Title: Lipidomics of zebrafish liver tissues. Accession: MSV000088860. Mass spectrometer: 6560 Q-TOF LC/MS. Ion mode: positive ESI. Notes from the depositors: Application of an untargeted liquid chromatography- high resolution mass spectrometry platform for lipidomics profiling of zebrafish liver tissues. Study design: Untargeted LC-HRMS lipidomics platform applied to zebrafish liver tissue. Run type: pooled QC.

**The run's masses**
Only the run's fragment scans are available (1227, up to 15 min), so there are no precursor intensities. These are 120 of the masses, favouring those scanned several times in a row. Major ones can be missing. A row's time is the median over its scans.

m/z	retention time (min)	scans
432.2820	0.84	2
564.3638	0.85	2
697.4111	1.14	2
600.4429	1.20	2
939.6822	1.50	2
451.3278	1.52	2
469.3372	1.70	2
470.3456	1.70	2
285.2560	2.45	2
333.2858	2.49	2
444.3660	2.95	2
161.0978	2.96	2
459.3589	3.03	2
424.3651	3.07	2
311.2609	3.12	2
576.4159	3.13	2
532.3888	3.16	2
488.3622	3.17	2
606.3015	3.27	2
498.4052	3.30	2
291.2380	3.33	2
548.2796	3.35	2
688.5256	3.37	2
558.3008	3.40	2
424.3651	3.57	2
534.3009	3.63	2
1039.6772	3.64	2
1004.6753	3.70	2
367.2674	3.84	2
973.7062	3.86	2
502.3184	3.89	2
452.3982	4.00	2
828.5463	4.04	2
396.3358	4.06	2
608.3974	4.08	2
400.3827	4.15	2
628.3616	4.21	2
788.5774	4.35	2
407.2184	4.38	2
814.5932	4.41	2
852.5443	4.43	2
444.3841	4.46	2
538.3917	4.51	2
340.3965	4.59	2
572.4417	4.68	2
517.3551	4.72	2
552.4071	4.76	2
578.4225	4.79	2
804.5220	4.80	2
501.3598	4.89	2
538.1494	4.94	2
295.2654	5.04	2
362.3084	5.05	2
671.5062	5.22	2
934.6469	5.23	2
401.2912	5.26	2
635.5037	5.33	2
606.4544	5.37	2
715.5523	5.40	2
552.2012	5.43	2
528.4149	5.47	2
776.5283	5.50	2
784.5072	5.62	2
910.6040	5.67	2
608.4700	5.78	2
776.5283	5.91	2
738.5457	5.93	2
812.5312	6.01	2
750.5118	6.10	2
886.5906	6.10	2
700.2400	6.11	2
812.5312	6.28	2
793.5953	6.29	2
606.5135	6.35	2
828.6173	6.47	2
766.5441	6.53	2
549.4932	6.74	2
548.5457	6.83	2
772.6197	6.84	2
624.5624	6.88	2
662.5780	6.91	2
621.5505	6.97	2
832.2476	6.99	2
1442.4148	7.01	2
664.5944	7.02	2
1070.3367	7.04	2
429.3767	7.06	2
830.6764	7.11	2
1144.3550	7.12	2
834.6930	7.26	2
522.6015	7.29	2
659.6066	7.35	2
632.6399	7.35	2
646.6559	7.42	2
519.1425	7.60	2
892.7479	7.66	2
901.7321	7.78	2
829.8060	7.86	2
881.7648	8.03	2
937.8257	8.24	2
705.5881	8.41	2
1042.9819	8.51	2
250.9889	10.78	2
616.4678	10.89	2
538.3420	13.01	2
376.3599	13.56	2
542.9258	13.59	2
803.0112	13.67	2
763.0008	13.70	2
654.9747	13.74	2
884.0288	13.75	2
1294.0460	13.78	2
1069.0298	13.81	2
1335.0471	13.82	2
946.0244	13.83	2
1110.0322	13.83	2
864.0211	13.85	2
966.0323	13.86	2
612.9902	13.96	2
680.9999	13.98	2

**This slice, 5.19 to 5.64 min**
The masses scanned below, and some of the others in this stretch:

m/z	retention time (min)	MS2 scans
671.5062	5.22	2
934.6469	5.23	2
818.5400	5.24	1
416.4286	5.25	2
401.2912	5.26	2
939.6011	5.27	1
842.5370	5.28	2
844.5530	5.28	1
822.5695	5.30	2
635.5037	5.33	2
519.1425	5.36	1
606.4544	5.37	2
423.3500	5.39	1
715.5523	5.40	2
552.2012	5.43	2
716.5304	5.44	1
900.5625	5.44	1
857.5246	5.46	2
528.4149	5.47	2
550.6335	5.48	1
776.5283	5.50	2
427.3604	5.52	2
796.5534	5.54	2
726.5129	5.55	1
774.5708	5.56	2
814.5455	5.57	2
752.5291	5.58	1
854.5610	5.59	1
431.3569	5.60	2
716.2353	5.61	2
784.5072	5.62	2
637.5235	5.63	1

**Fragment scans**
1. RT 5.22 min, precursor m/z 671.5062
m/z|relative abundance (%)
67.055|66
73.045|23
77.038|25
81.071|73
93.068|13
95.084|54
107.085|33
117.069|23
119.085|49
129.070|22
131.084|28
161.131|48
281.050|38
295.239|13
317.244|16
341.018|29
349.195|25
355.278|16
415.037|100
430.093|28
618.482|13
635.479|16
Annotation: Mass differences fit 2 H2O to 635.479. Small ions: 129.070 C10H9+, 119.085 C9H11+, 107.085 C8H11+, 81.071 C6H9+, 67.055 C5H7+.

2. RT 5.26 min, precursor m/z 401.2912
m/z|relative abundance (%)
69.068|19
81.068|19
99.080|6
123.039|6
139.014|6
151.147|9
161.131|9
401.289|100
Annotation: Best ion formula, uncertain: C20H42NaO6+. This ion alone may not settle the call.

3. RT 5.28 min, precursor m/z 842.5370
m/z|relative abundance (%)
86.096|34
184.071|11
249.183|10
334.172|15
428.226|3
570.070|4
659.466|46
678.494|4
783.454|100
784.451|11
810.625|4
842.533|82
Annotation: Probably PC 38:7;O, C46H78NO9P, as [M+Na]+.
Fragment ions: 86.096 C5H12N+ | 249.183 C14H26NaO2+ | 783.454 C43H69NaO9P+ (C3H9N lost) | 784.451 C42H68NNaO9P+ (C4H10 lost) | 842.533 C46H78NNaO9P+ precursor

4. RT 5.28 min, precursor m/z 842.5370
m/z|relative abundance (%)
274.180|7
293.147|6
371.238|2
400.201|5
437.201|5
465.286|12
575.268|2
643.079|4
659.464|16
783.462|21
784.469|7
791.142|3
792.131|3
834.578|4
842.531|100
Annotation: Best ion formula, uncertain: C46H78NNaO9P+.

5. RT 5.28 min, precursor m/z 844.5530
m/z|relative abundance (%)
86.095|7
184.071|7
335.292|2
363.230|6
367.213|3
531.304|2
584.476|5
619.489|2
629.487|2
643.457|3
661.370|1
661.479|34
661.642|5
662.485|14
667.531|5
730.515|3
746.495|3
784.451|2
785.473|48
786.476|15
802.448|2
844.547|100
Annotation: [M+Na]+ of PC 38:6;O, C46H80NO9P.
Fragment ions: 86.095 C5H12N+ | 367.213 C20H31O6+ | 531.304 C25H49NaO8P+ | 584.476 C32H68NNaO4P+ | 785.473 C43H71NaO9P+ (C3H9N lost) | 844.547 C46H80NNaO9P+ precursor

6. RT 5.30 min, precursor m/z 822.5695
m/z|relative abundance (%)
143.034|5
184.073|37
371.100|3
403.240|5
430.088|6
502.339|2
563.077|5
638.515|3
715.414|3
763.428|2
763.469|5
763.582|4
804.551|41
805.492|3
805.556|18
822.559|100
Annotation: Comes out with scan 5, and together they fit one molecule, C46H80NO9P, as [M+Na]+ there and [M+H]+ here. Probably PC 38:6;O, C46H80NO9P, as [M+H]+.
Fragment ions: 143.034 C6H7O4+ | 184.073 C5H15NO4P+ | 804.551 C46H79NO8P+ (H2O lost) | 822.559 C46H81NO9P+ precursor

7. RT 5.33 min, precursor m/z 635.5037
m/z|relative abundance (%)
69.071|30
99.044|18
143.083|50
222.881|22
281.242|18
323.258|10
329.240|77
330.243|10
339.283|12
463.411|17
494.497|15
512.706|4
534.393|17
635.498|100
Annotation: Small ions: 99.044 C5H7O2+, 69.071 C5H9+.

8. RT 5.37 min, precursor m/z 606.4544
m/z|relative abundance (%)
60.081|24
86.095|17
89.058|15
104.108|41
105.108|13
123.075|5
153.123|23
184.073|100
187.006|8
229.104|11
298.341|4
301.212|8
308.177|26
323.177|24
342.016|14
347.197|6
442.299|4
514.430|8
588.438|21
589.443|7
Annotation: LPC 24:1, C32H64NO7P, [M+H]+; lysophosphatidylcholine by its class-specific fragments.
Fragment ions: 60.081 C3H10N+ | 104.108 C5H14NO+ | 184.073 C5H15NO4P+ | 347.197 C17H32O5P+ | 588.438 C32H63NO6P+ (H2O lost)

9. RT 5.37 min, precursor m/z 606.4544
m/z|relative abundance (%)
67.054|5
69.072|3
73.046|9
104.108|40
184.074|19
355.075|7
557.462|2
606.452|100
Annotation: Fragments are those of a lysophosphatidylcholine. Mass fits LPC 24:1, C32H64NO7P, as [M+H]+.
Fragment ions: 67.054 C5H7+ | 184.074 C5H15NO4P+ | 606.452 C32H65NO7P+ precursor

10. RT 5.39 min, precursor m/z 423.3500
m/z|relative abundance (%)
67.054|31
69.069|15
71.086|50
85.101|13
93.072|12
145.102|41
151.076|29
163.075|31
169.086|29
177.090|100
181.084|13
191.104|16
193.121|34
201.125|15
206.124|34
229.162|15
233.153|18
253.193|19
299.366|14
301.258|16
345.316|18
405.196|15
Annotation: Best ion formula, uncertain: C26H47O4+.
Fragment ions: 67.054 C5H7+ | 69.069 C5H9+ | 71.086 C5H11+ | 85.101 C6H13+ | 145.102 C11H13+ | 163.075 C10H11O2+ | 169.086 C9H13O3+ | 177.090 C11H13O2+ | 193.121 C12H17O2+ | 345.316 C24H41O+ (C2H6O3 lost)

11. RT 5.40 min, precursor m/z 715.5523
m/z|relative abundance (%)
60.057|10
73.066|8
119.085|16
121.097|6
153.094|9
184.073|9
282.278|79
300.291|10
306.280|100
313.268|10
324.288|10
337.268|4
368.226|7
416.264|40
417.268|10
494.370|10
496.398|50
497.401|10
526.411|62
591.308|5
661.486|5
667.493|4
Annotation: Small ions: 121.097 C4H13N2O2+, 119.085 C9H11+, 73.066 C4H9O+.

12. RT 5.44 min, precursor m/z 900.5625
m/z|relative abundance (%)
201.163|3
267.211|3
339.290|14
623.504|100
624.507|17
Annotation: Lipid: PI 38:6 (C47H79O13P, [M+NH4]+).
Fragment ions: 339.290 C21H39O3+

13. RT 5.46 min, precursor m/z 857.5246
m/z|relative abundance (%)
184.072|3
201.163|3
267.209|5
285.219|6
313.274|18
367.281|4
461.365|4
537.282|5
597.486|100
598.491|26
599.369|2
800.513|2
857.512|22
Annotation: A weak lead: PI 36:5, C45H77O13P, [M+H]+.
Fragment ions: 285.219 C20H29O+ | 313.274 C19H37O3+ | 537.282 C25H46O10P+ | 857.512 C45H78O13P+ precursor

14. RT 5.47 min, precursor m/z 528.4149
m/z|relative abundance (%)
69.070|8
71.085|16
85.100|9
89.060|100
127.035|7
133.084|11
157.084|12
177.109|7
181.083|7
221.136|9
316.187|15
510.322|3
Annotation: Tentatively CCCCCCCCCCOCCOCCOCCOCCOCCOCCOCCOCCO or a related isomer (C26H54O9, [M+NH4]+). Likely class: Organooxygen compounds. A better scan would help confirm this.
Fragment ions: 69.070 C5H9+ | 71.085 C5H11+ | 85.100 C6H13+ | 89.060 C4H9O2+

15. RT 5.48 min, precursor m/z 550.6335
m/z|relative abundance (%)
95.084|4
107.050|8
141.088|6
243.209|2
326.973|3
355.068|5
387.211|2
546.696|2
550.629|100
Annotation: Best ion formula, uncertain: C38H80N+.

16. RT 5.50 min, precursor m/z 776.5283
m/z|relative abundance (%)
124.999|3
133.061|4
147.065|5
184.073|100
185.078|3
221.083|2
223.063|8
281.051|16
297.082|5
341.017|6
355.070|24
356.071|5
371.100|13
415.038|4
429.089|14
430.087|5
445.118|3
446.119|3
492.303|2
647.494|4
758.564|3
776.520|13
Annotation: [M+H]+ of PC 36:7, C44H74NO8P (rule-based lipid annotation).
Fragment ions: 147.065 C6H11O4+ | 184.073 C5H15NO4P+ | 776.520 C44H75NO8P+ precursor

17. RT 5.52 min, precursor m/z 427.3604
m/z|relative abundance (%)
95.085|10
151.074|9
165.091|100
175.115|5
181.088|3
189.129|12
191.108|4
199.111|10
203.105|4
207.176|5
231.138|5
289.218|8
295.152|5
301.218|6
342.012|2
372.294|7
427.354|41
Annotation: Best ion formula, uncertain: C29H47O2+.
Fragment ions: 95.085 C7H11+ | 151.074 C9H11O2+ | 165.091 C10H13O2+ | 199.111 C14H15O+ | 203.105 C13H15O2+ | 231.138 C15H19O2+ (C14H28 lost) | 289.218 C19H29O2+ (C10H18 lost) | 427.354 C29H47O2+ precursor

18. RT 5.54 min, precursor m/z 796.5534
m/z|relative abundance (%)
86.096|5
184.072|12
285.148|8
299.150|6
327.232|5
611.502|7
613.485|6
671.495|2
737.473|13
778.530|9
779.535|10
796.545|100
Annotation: Best ion formula, uncertain: C42H80NNaO9P+.
Fragment ions: 86.096 C5H12N+ | 285.148 C18H21O3+ | 299.150 C15H23O6+ | 327.232 C22H31O2+ | 671.495 C36H73NaO7P+ (C6H7NO2 lost) | 737.473 C39H71NaO9P+ (C3H9N lost) | 778.530 C42H78NNaO8P+ (H2O lost) | 796.545 C42H80NNaO9P+ precursor

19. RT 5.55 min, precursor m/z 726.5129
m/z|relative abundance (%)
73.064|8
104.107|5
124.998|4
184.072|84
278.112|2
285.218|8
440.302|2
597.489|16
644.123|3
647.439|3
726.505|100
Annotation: PC 32:4, C40H72NO8P, [M+H]+; phosphatidylcholine by its class-specific fragments.
Fragment ions: 73.064 C4H9O+ | 104.107 C5H14NO+ | 184.072 C5H15NO4P+ | 597.489 C39H65O4+ | 726.505 C40H73NO8P+ precursor

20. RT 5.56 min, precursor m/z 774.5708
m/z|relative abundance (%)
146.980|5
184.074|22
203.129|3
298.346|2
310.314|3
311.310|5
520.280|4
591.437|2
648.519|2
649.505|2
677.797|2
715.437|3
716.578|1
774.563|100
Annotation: Likely formula C42H80NO9P ([M+H]+, ion C42H81NO9P+). Likely class: Glycerophospholipids.
Fragment ions: 146.980 C3HNO6+• | 184.074 C5H15NO4P+ | 203.129 C13H17NO+• | 298.346 C20H44N+ | 520.280 C25H45O9P+• | 591.437 C32H64O7P+ (C10H17NO2 lost) | 648.519 C39H70NO6+ | 774.563 C42H81NO9P+ precursor

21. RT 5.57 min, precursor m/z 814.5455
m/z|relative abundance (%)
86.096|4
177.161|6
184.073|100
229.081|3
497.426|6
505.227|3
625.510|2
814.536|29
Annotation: Best ion formula, uncertain: C42H82KNO9P+. This ion alone may not settle the call.

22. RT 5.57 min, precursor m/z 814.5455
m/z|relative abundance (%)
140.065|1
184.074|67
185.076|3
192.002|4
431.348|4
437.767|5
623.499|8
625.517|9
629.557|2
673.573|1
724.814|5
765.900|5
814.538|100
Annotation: Level 4: C47H77NO8P+.
Fragment ions: 184.074 C5H15NO4P+ | 814.538 C47H77NO8P+ precursor

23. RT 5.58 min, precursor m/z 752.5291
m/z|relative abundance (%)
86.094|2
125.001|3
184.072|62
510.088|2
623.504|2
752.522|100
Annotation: [M+H]+ of PC 34:5, C42H74NO8P (rule-based lipid annotation).
Fragment ions: 184.072 C5H15NO4P+ | 752.522 C42H75NO8P+ precursor

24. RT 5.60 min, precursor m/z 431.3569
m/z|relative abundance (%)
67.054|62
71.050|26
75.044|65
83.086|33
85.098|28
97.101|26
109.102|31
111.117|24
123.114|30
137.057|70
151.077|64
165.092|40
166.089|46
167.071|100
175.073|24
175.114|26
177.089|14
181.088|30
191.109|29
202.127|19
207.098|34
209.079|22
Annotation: Best ion formula, uncertain: C28H47O3+.

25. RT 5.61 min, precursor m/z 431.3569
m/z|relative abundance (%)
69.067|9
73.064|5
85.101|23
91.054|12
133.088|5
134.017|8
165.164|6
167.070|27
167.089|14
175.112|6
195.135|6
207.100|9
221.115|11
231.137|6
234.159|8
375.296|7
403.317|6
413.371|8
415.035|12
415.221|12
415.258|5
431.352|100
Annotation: Small ions: 165.164 C12H21+, 91.054 C7H7+, 85.101 C6H13+.

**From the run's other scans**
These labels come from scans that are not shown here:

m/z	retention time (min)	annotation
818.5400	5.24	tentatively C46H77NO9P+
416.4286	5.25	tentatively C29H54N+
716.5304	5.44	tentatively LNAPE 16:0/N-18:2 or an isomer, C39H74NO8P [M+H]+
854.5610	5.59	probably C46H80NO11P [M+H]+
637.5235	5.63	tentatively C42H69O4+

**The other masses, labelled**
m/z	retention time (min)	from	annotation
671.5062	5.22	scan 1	unknown
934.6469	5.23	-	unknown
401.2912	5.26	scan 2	tentatively C20H42NaO6+
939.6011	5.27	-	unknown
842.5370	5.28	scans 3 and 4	likely PC 38:7;O, C46H78NO9P [M+Na]+
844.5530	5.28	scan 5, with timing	probably [M+Na]+ of the molecule that gives 822.5695 (likely PC 38:6;O)
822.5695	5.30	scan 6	likely PC 38:6;O, C46H80NO9P [M+H]+
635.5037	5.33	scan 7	unknown
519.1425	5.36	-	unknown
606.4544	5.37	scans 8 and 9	LPC 24:1, C32H64NO7P [M+H]+
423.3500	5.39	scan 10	tentatively C26H47O4+
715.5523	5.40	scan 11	unknown
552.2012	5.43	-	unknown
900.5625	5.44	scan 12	PI 38:6, C47H79O13P [M+NH4]+
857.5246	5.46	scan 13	tentatively PI 36:5, C45H77O13P [M+H]+
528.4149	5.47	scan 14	tentatively CCCCCCCCCCOCCOCCOCCOCCOCCOCCOCCOCCO or an isomer, C26H54O9 [M+NH4]+, usually a lab contaminant
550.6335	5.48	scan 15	tentatively C38H80N+
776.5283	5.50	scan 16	PC 36:7, C44H74NO8P [M+H]+
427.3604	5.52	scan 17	tentatively C29H47O2+
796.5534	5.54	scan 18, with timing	probably [M+Na]+ of the molecule that gives 774.5708 (C42H80NO9P)
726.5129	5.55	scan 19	PC 32:4, C40H72NO8P [M+H]+
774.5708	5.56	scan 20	probably C42H80NO9P [M+H]+
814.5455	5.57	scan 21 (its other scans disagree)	tentatively C42H82KNO9P+
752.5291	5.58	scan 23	PC 34:5, C42H74NO8P [M+H]+
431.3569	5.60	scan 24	tentatively C28H47O3+
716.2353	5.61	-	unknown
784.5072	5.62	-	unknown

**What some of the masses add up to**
- At 5.30 min, 2 masses probably come from one molecule, likely PC 38:6;O (C46H80NO9P): 822.5695 [M+H]+ and 844.5530 [M+Na]+.
- At 5.56 min, 2 masses probably come from one molecule, C42H80NO9P: 774.5708 [M+H]+ and 796.5534 [M+Na]+.